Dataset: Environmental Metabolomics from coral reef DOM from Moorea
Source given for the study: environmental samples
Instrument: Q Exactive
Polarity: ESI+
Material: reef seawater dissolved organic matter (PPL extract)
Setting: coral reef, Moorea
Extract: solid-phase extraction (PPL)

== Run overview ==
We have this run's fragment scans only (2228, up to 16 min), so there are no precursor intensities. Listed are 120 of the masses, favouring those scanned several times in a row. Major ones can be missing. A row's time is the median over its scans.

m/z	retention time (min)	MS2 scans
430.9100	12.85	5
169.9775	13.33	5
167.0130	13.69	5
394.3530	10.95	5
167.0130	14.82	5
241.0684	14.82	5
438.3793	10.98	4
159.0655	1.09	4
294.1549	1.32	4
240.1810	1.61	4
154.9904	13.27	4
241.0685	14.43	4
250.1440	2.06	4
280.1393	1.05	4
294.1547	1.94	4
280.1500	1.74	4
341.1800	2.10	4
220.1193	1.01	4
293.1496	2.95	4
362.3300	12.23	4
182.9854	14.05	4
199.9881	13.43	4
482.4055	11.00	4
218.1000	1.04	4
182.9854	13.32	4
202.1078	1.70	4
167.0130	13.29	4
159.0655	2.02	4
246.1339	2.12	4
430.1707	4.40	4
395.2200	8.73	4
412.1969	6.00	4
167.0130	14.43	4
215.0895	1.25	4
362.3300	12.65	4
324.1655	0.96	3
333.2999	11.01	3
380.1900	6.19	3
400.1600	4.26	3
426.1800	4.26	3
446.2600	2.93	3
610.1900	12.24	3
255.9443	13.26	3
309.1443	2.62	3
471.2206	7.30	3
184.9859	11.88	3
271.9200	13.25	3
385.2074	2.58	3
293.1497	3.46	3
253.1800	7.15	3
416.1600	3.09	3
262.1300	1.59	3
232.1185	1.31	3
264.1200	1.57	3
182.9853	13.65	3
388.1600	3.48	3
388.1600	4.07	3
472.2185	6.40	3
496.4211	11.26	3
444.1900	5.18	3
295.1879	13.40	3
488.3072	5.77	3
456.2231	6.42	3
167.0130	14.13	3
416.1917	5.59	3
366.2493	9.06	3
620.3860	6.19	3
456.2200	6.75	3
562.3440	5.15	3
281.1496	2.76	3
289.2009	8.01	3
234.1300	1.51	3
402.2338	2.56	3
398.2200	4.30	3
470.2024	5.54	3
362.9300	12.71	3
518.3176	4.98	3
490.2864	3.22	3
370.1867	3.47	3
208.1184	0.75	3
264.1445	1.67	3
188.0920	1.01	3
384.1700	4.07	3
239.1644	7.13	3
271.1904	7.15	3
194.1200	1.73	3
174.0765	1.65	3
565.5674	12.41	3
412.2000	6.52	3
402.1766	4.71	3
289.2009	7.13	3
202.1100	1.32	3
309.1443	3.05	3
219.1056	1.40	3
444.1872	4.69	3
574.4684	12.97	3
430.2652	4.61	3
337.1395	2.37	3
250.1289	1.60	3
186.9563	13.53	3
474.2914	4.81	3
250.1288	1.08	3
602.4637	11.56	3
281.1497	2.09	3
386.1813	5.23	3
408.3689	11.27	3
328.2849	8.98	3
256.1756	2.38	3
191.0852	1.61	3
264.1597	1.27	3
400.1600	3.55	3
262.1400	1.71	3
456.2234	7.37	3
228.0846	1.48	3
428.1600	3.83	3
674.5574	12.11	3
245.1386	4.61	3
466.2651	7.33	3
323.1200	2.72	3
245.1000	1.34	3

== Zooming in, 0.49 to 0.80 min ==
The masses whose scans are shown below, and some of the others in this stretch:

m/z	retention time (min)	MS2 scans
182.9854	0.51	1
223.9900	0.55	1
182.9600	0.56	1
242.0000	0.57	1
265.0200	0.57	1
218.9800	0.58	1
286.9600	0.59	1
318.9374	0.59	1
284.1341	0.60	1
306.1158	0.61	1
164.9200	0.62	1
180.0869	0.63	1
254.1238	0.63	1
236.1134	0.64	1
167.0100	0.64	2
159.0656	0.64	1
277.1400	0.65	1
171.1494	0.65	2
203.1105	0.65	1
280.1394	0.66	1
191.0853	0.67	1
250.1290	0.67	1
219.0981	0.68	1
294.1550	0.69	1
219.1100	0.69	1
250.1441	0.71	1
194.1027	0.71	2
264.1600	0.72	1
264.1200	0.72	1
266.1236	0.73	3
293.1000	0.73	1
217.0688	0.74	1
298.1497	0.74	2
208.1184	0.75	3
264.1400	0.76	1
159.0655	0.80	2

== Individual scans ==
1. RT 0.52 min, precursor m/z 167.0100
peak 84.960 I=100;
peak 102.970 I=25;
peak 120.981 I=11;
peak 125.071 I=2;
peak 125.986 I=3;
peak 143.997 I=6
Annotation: Reads as calcium adduct ion (CaC3H8N2O2Na+). (p = 0.86)

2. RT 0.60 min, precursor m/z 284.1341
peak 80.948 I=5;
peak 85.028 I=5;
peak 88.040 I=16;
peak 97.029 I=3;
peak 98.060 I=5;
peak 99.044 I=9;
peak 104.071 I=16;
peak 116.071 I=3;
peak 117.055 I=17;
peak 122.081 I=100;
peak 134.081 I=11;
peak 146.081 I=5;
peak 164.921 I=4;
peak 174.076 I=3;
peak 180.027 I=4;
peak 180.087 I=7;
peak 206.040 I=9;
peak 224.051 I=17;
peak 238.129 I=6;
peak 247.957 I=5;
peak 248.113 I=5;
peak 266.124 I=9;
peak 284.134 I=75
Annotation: C10H22NO8+; most likely C10H21NO8 as [M+H]+. No structure assigned. (p = 0.96).
Peaks: 85.028: C4H5O2+; 88.040: C3H6NO2+ (loss of C7H16O6); 98.060: C5H8NO+; 99.044: C5H7O2+; 104.071: C4H10NO2+ (loss of C6H12O6); 117.055: C5H9O3+ (loss of C5H13NO5); 122.081: C4H12NO3+ (loss of C6H10O5); 134.081: C5H12NO3+ (loss of C5H10O5); 146.081: C6H12NO3+ (loss of C4H10O5); 180.087: C6H14NO5+ (loss of C4H8O3); 238.129: C9H20NO6+ (loss of CH2O2); 248.113: C10H18NO6+ (loss of 2 H2O); 266.124: C10H20NO7+ (loss of H2O); 284.134: precursor

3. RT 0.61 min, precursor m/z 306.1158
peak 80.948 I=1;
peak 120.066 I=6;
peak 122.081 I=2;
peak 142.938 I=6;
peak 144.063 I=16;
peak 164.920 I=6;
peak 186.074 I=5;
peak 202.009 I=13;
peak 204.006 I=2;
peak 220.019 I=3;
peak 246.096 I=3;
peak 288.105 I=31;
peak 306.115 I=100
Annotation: Elutes with scan 2, and together they fit one molecule, C10H21NO8, as [M+H]+ there and [M+Na]+ here. Going by this scan only: Losses from the precursor: H2O to 288.105, C6H10O5 to 144.063. By mass alone: 120.066 C4H10NO3+. Formula: undetermined. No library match.

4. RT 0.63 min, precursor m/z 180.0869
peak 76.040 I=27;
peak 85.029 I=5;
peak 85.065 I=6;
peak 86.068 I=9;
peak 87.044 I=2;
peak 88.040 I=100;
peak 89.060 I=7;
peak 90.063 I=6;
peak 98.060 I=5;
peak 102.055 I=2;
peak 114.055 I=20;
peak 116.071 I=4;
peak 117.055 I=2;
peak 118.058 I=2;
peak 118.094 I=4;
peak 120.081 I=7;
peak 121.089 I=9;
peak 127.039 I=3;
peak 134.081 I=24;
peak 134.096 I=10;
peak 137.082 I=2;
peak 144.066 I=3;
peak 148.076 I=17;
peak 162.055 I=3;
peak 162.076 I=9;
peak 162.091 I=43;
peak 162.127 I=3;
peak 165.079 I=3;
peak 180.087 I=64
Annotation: C6H14NO5+; most likely C6H13NO5 as [M+H]+. No structure assigned. (p = 0.95).
Peaks: 76.040: C2H6NO2+ (loss of C4H8O3); 85.029: C4H5O2+; 85.065: C5H9O+ (loss of CH5NO4); 88.040: C3H6NO2+ (loss of C3H8O3); 89.060: C4H9O2+ (loss of C2H5NO3); 98.060: C5H8NO+; 114.055: C5H8NO2+; 134.081: C5H12NO3+ (loss of CH2O2); 162.076: C6H12NO4+ (loss of H2O); 180.087: precursor
Structure candidates for C6H13NO5 [M+H]+, most likely first: Tricine, O=C(O)CNC(CO)(CO)CO, p=0.24; something else, p=0.76

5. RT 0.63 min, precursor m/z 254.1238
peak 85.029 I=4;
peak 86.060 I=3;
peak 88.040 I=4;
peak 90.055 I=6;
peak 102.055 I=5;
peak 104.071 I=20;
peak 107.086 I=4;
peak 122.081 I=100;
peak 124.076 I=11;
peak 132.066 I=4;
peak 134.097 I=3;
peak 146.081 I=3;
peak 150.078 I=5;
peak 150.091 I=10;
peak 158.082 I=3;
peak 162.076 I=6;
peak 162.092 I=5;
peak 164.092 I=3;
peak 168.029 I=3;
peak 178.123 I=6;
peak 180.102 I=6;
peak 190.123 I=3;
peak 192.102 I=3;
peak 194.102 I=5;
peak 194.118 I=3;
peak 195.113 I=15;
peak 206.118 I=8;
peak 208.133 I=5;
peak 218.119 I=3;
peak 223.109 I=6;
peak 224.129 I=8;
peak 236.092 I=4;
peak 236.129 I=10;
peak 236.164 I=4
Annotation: Composition C9H20NO7+; not identified further. Another ion of the same compound would help confirm this. (p = 0.96).
Peaks: 90.055: C3H8NO2+ (loss of C6H12O5); 102.055: C4H8NO2+ (loss of C5H12O5); 104.071: C4H10NO2+ (loss of C5H10O5); 122.081: C4H12NO3+ (loss of C5H8O4); 124.076: C7H10NO+; 162.076: C6H12NO4+ (loss of C3H8O3); 194.102: C7H16NO5+ (loss of C2H4O2)

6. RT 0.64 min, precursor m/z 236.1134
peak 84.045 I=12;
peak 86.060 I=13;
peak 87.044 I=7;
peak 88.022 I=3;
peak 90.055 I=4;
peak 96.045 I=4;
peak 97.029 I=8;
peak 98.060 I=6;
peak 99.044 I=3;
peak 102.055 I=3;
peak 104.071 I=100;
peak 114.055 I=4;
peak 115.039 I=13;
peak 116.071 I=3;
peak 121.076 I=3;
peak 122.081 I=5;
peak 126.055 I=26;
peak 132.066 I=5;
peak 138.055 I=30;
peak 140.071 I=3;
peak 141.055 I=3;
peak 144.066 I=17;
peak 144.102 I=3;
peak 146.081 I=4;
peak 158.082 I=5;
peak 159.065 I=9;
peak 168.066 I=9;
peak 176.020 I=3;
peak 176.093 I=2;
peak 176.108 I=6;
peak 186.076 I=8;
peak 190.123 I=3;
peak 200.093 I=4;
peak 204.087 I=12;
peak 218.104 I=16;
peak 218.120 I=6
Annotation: C9H18NO6+; most likely C9H17NO6 as [M+H]+. No structure assigned. (p = 0.71).
Peaks: 84.045: C4H6NO+ (loss of C5H12O5); 86.060: C4H8NO+ (loss of C5H10O5); 87.044: C4H7O2+ (loss of C5H11NO4); 97.029: C5H5O2+; 98.060: C5H8NO+ (loss of C4H10O5); 104.071: C4H10NO2+ (loss of C5H8O4); 115.039: C5H7O3+ (loss of C4H11NO3); 122.081: C4H12NO3+ (loss of C5H6O3); 126.055: C6H8NO2+; 132.066: C5H10NO3+ (loss of C4H8O3); 138.055: C7H8NO2+; 144.066: C6H10NO3+ (loss of C3H8O3); 158.082: C7H12NO3+ (loss of C2H6O3); 159.065: C7H11O4+ (loss of C2H7NO2); 168.066: C8H10NO3+; 186.076: C8H12NO4+; 204.087: C8H14NO5+ (loss of CH4O)

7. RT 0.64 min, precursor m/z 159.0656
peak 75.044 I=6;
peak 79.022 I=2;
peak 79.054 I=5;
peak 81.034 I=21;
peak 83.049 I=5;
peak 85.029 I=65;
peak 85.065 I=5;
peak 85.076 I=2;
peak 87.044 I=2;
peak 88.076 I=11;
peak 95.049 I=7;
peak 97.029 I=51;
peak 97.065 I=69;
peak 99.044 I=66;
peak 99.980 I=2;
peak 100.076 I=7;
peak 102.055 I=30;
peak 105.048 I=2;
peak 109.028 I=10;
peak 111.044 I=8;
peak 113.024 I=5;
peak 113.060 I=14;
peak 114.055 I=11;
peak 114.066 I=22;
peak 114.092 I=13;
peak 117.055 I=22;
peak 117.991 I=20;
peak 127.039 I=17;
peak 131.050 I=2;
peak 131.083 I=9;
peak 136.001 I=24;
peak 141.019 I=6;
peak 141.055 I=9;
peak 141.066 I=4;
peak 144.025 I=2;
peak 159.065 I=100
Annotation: C7H11O4+; most likely C7H10O4 as [M+H]+. No structure assigned. (p = 0.87).
Peaks: 75.044: C3H7O2+ (loss of C4H4O2); 79.054: C6H7+ (loss of CH4O4); 81.034: C5H5O+ (loss of C2H6O3); 83.049: C5H7O+ (loss of C2H4O3); 85.029: C4H5O2+ (loss of C3H6O2); 85.065: C5H9O+ (loss of C2H2O3); 95.049: C6H7O+ (loss of CH2O2 + H2O); 97.029: C5H5O2+ (loss of C2H6O2); 97.065: C6H9O+ (loss of CH2O3); 99.044: C5H7O2+ (loss of C2H4O2); 109.028: C6H5O2+; 111.044: C6H7O2+ (loss of CH4O2); 113.024: C5H5O3+ (loss of C2H6O); 113.060: C6H9O2+ (loss of CH2O2); 117.055: C5H9O3+ (loss of C2H2O); 127.039: C6H7O3+ (loss of CH4O); 141.055: C7H9O3+ (loss of H2O); 159.065: precursor

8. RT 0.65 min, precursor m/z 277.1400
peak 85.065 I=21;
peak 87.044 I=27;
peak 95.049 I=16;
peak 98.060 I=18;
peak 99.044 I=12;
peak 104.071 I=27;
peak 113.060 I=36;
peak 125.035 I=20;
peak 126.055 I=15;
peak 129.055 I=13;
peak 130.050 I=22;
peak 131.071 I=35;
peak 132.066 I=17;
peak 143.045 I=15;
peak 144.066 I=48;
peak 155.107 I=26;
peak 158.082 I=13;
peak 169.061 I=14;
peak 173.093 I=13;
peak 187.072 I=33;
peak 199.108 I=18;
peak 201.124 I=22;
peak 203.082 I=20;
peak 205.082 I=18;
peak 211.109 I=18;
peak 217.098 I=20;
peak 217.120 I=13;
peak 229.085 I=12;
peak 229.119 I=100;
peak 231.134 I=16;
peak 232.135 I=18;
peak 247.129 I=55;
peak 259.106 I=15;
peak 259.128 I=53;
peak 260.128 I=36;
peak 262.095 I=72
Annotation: Tentative composition C11H21N2O6+. (p = 0.81).
Peaks: 85.065: C5H9O+ (loss of C6H12N2O5); 87.044: C4H7O2+ (loss of C7H14N2O4); 95.049: C6H7O+ (loss of C5H14N2O5); 98.060: C5H8NO+ (loss of C6H13NO5); 99.044: C5H7O2+ (loss of C6H14N2O4); 104.071: C4H10NO2+ (loss of C7H11NO4); 113.060: C6H9O2+ (loss of C5H12N2O4); 125.035: C5H5N2O2+; 126.055: C6H8NO2+ (loss of C5H13NO4); 129.055: C6H9O3+ (loss of C5H12N2O3); 130.050: C5H8NO3+ (loss of C6H13NO3); 131.071: C6H11O3+ (loss of C5H10N2O3); 132.066: C5H10NO3+ (loss of C6H11NO3); 143.045: C5H7N2O3+ (loss of C6H14O3); 144.066: C6H10NO3+ (loss of C5H11NO3); 155.107: C9H15O2+ (loss of C2H6N2O4); 158.082: C7H12NO3+ (loss of C4H9NO3); 173.093: C7H13N2O3+ (loss of C4H8O3); 187.072: C7H11N2O4+ (loss of C4H10O2); 199.108: C9H15N2O3+ (loss of C2H6O3); 201.124: C9H17N2O3+ (loss of C2H4O3); 205.082: C7H13N2O5+ (loss of C4H8O); 211.109: C10H15N2O3+; 229.119: C10H17N2O4+ (loss of CH4O2); 231.134: C10H19N2O4+ (loss of CH2O2); 247.129: C10H19N2O5+ (loss of CH2O); 259.106: C11H17NO6+•

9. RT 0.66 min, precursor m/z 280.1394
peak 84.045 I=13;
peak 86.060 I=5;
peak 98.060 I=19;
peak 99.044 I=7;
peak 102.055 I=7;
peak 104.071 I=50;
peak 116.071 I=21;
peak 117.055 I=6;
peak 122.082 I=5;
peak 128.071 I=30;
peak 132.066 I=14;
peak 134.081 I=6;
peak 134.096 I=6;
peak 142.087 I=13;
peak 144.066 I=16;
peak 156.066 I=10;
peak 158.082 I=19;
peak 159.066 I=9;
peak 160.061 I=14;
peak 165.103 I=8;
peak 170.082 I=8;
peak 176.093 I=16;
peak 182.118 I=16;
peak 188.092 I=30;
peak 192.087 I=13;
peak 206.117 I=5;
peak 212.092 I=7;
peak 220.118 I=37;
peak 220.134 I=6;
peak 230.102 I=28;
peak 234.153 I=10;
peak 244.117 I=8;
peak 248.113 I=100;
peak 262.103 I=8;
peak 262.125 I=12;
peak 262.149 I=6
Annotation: C11H22NO7+; most likely C11H21NO7 as [M+H]+. No structure assigned. (p = 0.88).
Peaks: 84.045: C4H6NO+ (loss of C7H16O6); 86.060: C4H8NO+ (loss of C7H14O6); 98.060: C5H8NO+ (loss of C6H14O6); 99.044: C5H7O2+ (loss of C6H15NO5); 102.055: C4H8NO2+ (loss of C7H14O5); 104.071: C4H10NO2+ (loss of C7H12O5); 116.071: C5H10NO2+ (loss of C6H12O5); 117.055: C5H9O3+ (loss of C6H13NO4); 122.082: C4H12NO3+ (loss of C7H10O4); 128.071: C6H10NO2+ (loss of C5H12O5); 132.066: C5H10NO3+ (loss of C6H12O4); 134.081: C5H12NO3+ (loss of C6H10O4); 134.096: C9H12N+; 142.087: C7H12NO2+ (loss of C4H10O5); 144.066: C6H10NO3+ (loss of C5H12O4); 158.082: C7H12NO3+ (loss of C4H10O4); 159.066: C7H11O4+ (loss of C4H11NO3); 160.061: C6H10NO4+ (loss of C5H12O3); 170.082: C8H12NO3+; 176.093: C7H14NO4+ (loss of C4H8O3); 182.118: C10H16NO2+; 188.092: C8H14NO4+ (loss of C3H8O3); 192.087: C7H14NO5+ (loss of C4H8O2); 212.092: C10H14NO4+; 220.118: C9H18NO5+ (loss of C2H4O2); 230.102: C10H16NO5+; 248.113: C10H18NO6+ (loss of CH4O)

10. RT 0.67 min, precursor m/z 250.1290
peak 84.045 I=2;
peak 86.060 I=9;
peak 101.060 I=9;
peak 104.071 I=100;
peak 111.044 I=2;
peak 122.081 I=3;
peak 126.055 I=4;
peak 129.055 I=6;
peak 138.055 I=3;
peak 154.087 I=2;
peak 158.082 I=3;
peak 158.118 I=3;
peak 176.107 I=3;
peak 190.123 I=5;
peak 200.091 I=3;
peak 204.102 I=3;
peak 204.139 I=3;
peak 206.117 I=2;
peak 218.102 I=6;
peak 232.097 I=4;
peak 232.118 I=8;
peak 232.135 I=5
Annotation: C10H20NO6+; most likely C10H19NO6 as [M+H]+. No structure assigned. (p = 0.86).
Peaks: 86.060: C4H8NO+ (loss of C6H12O5); 101.060: C5H9O2+ (loss of C5H11NO4); 104.071: C4H10NO2+ (loss of C6H10O4); 126.055: C6H8NO2+; 129.055: C6H9O3+ (loss of C4H11NO3); 218.102: C9H16NO5+ (loss of CH4O); 232.118: C10H18NO5+ (loss of H2O)

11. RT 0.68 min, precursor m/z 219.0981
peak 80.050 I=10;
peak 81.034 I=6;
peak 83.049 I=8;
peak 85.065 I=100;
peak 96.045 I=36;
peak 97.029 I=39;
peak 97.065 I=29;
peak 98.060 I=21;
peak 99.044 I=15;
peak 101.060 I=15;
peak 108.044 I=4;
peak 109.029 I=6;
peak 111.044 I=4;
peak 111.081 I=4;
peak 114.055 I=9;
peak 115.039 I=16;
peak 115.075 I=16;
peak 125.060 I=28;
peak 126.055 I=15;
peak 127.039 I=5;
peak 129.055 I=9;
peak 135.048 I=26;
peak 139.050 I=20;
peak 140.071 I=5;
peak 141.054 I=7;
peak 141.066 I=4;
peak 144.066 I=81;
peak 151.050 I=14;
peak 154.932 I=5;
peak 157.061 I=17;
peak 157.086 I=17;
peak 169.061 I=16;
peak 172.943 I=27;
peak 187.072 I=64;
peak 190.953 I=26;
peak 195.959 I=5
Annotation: Losses from the precursor: CH4O to 187.072, C2H5NO2 to 144.066. By mass alone: 157.086 C8H13O3+, 157.061 C6H9N2O3+, 144.066 C6H10NO3+, 141.054 C7H9O3+, 140.071 C7H10NO2+, 129.055 C6H9O3+, 126.055 C6H8NO2+, 125.060 C7H9O2+, 115.075 C6H11O2+, 115.039 C5H7O3+, 114.055 C5H8NO2+, 109.029 C6H5O2+, 101.060 C5H9O2+, 99.044 C5H7O2+, 98.060 C5H8NO+, 97.065 C6H9O+, 97.029 C5H5O2+, 96.045 C5H6NO+, 85.065 C5H9O+, 83.049 C5H7O+, 81.034 C5H5O+, 80.050 C5H6N+. Formula: undetermined. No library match.

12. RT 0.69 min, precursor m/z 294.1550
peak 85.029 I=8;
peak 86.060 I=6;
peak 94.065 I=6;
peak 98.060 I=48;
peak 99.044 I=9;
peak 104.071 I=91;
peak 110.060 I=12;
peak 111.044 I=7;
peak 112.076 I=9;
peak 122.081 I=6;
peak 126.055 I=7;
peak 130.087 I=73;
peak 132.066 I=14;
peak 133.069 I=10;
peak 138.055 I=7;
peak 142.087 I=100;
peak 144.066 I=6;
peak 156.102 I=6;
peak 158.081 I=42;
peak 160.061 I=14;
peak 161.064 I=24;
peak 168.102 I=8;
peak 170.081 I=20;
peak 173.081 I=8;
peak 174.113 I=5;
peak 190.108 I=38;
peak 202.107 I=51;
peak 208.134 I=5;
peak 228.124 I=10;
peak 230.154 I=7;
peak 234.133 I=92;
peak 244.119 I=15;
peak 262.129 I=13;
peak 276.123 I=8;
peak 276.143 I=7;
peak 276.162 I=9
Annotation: Composition C12H24NO7+; not identified further. (p = 0.99).
Peaks: 85.029: C4H5O2+; 86.060: C4H8NO+; 94.065: C6H8N+; 98.060: C5H8NO+ (loss of C7H16O6); 99.044: C5H7O2+ (loss of C7H17NO5); 104.071: C4H10NO2+ (loss of C8H14O5); 110.060: C6H8NO+; 111.044: C6H7O2+; 112.076: C6H10NO+ (loss of C6H14O6); 122.081: C4H12NO3+ (loss of C8H12O4); 126.055: C6H8NO2+; 130.087: C6H12NO2+ (loss of C6H12O5); 132.066: C5H10NO3+ (loss of C7H14O4); 138.055: C7H8NO2+; 142.087: C7H12NO2+ (loss of C5H12O5); 144.066: C6H10NO3+ (loss of C6H14O4); 156.102: C8H14NO2+ (loss of C4H10O5); 158.081: C7H12NO3+ (loss of C5H12O4); 160.061: C6H10NO4+ (loss of C6H14O3); 168.102: C9H14NO2+; 173.081: C8H13O4+ (loss of C4H11NO3); 174.113: C8H16NO3+ (loss of C4H8O4); 190.108: C8H16NO4+ (loss of C4H8O3); 202.107: C9H16NO4+ (loss of C3H8O3); 234.133: C10H20NO5+ (loss of C2H4O2); 244.119: C11H18NO5+; 262.129: C11H20NO6+ (loss of CH4O)

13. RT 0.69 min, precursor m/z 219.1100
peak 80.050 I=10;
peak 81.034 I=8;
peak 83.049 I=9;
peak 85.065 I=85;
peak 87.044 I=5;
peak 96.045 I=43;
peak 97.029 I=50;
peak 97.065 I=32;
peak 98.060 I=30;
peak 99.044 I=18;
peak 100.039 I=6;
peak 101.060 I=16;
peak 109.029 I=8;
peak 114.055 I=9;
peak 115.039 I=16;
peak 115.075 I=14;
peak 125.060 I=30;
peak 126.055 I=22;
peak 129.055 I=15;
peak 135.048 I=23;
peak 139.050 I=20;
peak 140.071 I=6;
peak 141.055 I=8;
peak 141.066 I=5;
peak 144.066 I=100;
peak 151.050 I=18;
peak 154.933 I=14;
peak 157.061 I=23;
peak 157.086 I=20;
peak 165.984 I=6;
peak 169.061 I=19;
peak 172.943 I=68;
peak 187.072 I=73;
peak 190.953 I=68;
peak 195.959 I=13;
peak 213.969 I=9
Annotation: By mass alone: 157.086 C8H13O3+, 157.061 C6H9N2O3+, 144.066 C6H10NO3+, 140.071 C7H10NO2+, 139.050 C6H7N2O2+, 126.055 C6H8NO2+, 125.060 C7H9O2+, 115.075 C6H11O2+, 114.055 C5H8NO2+, 109.029 C6H5O2+, 101.060 C5H9O2+, 100.039 C4H6NO2+, 99.044 C5H7O2+, 98.060 C5H8NO+, 97.065 C6H9O+, 97.029 C5H5O2+, 96.045 C5H6NO+, 87.044 C4H7O2+, 85.065 C5H9O+, 83.049 C5H7O+, 81.034 C5H5O+, 80.050 C5H6N+. Formula: undetermined. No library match.

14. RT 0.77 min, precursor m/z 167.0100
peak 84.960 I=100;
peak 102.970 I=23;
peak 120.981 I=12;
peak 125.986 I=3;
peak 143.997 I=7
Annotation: Reads as calcium adduct ion (CaC3H8N2O2Na+). (p = 0.86)

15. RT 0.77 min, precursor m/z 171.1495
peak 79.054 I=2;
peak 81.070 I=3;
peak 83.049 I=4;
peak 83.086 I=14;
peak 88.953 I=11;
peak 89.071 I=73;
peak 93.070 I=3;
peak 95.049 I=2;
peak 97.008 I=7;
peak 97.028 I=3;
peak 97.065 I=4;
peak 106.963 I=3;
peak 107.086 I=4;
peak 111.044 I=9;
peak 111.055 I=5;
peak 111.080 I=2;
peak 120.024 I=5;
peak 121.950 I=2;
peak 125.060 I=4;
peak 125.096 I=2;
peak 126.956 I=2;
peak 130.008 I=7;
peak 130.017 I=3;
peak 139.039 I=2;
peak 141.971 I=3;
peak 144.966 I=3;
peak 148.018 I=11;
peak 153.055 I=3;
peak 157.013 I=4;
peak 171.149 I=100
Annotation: C9H19N2O+; most likely C9H18N2O as [M+H]+. No structure assigned. (p = 0.94).
Peaks: 83.049: C5H7O+ (loss of C4H12N2); 83.086: C6H11+ (loss of C3H8N2O); 89.071: C3H9N2O+ (loss of C6H10); 93.070: C7H9+; 97.065: C6H9O+ (loss of C3H10N2); 107.086: C8H11+; 171.149: precursor

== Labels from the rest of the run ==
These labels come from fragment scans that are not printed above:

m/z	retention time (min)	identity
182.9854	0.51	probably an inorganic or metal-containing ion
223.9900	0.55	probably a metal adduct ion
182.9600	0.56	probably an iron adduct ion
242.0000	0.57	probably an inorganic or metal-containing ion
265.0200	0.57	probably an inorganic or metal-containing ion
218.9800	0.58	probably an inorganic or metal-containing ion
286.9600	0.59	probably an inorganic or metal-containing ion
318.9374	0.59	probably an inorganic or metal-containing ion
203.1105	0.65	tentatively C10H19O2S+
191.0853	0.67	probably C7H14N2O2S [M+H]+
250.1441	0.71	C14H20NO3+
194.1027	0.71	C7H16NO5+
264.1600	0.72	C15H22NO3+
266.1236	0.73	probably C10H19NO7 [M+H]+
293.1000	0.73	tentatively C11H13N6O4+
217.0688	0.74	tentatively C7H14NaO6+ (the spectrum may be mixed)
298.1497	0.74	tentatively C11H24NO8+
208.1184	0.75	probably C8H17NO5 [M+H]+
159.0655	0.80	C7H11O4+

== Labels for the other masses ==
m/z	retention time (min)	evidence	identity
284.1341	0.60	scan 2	probably C10H21NO8 [M+H]+
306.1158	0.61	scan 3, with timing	probably [M+Na]+ of the molecule that gives 284.1341 (C10H21NO8)
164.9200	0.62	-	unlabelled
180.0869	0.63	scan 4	probably C6H13NO5 [M+H]+
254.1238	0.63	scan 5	probably C9H20NO7+
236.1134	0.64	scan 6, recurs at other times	probably C9H17NO6 [M+H]+ (perhaps background, or a peak's tail)
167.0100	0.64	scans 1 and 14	probably a calcium adduct ion
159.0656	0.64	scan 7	probably C7H10O4 [M+H]+
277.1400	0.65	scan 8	tentatively C11H21N2O6+
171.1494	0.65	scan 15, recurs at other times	probably C9H18N2O [M+H]+ (perhaps background, or a peak's tail)
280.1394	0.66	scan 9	probably C11H21NO7 [M+H]+
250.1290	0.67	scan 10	probably C10H19NO6 [M+H]+
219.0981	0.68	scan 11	unlabelled
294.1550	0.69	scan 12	C12H24NO7+
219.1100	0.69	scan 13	unlabelled
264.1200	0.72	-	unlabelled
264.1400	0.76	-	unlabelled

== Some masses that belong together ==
- At 0.60 min, 2 masses probably come from one molecule, C10H21NO8: 284.1341 [M+H]+ and 306.1158 [M+Na]+.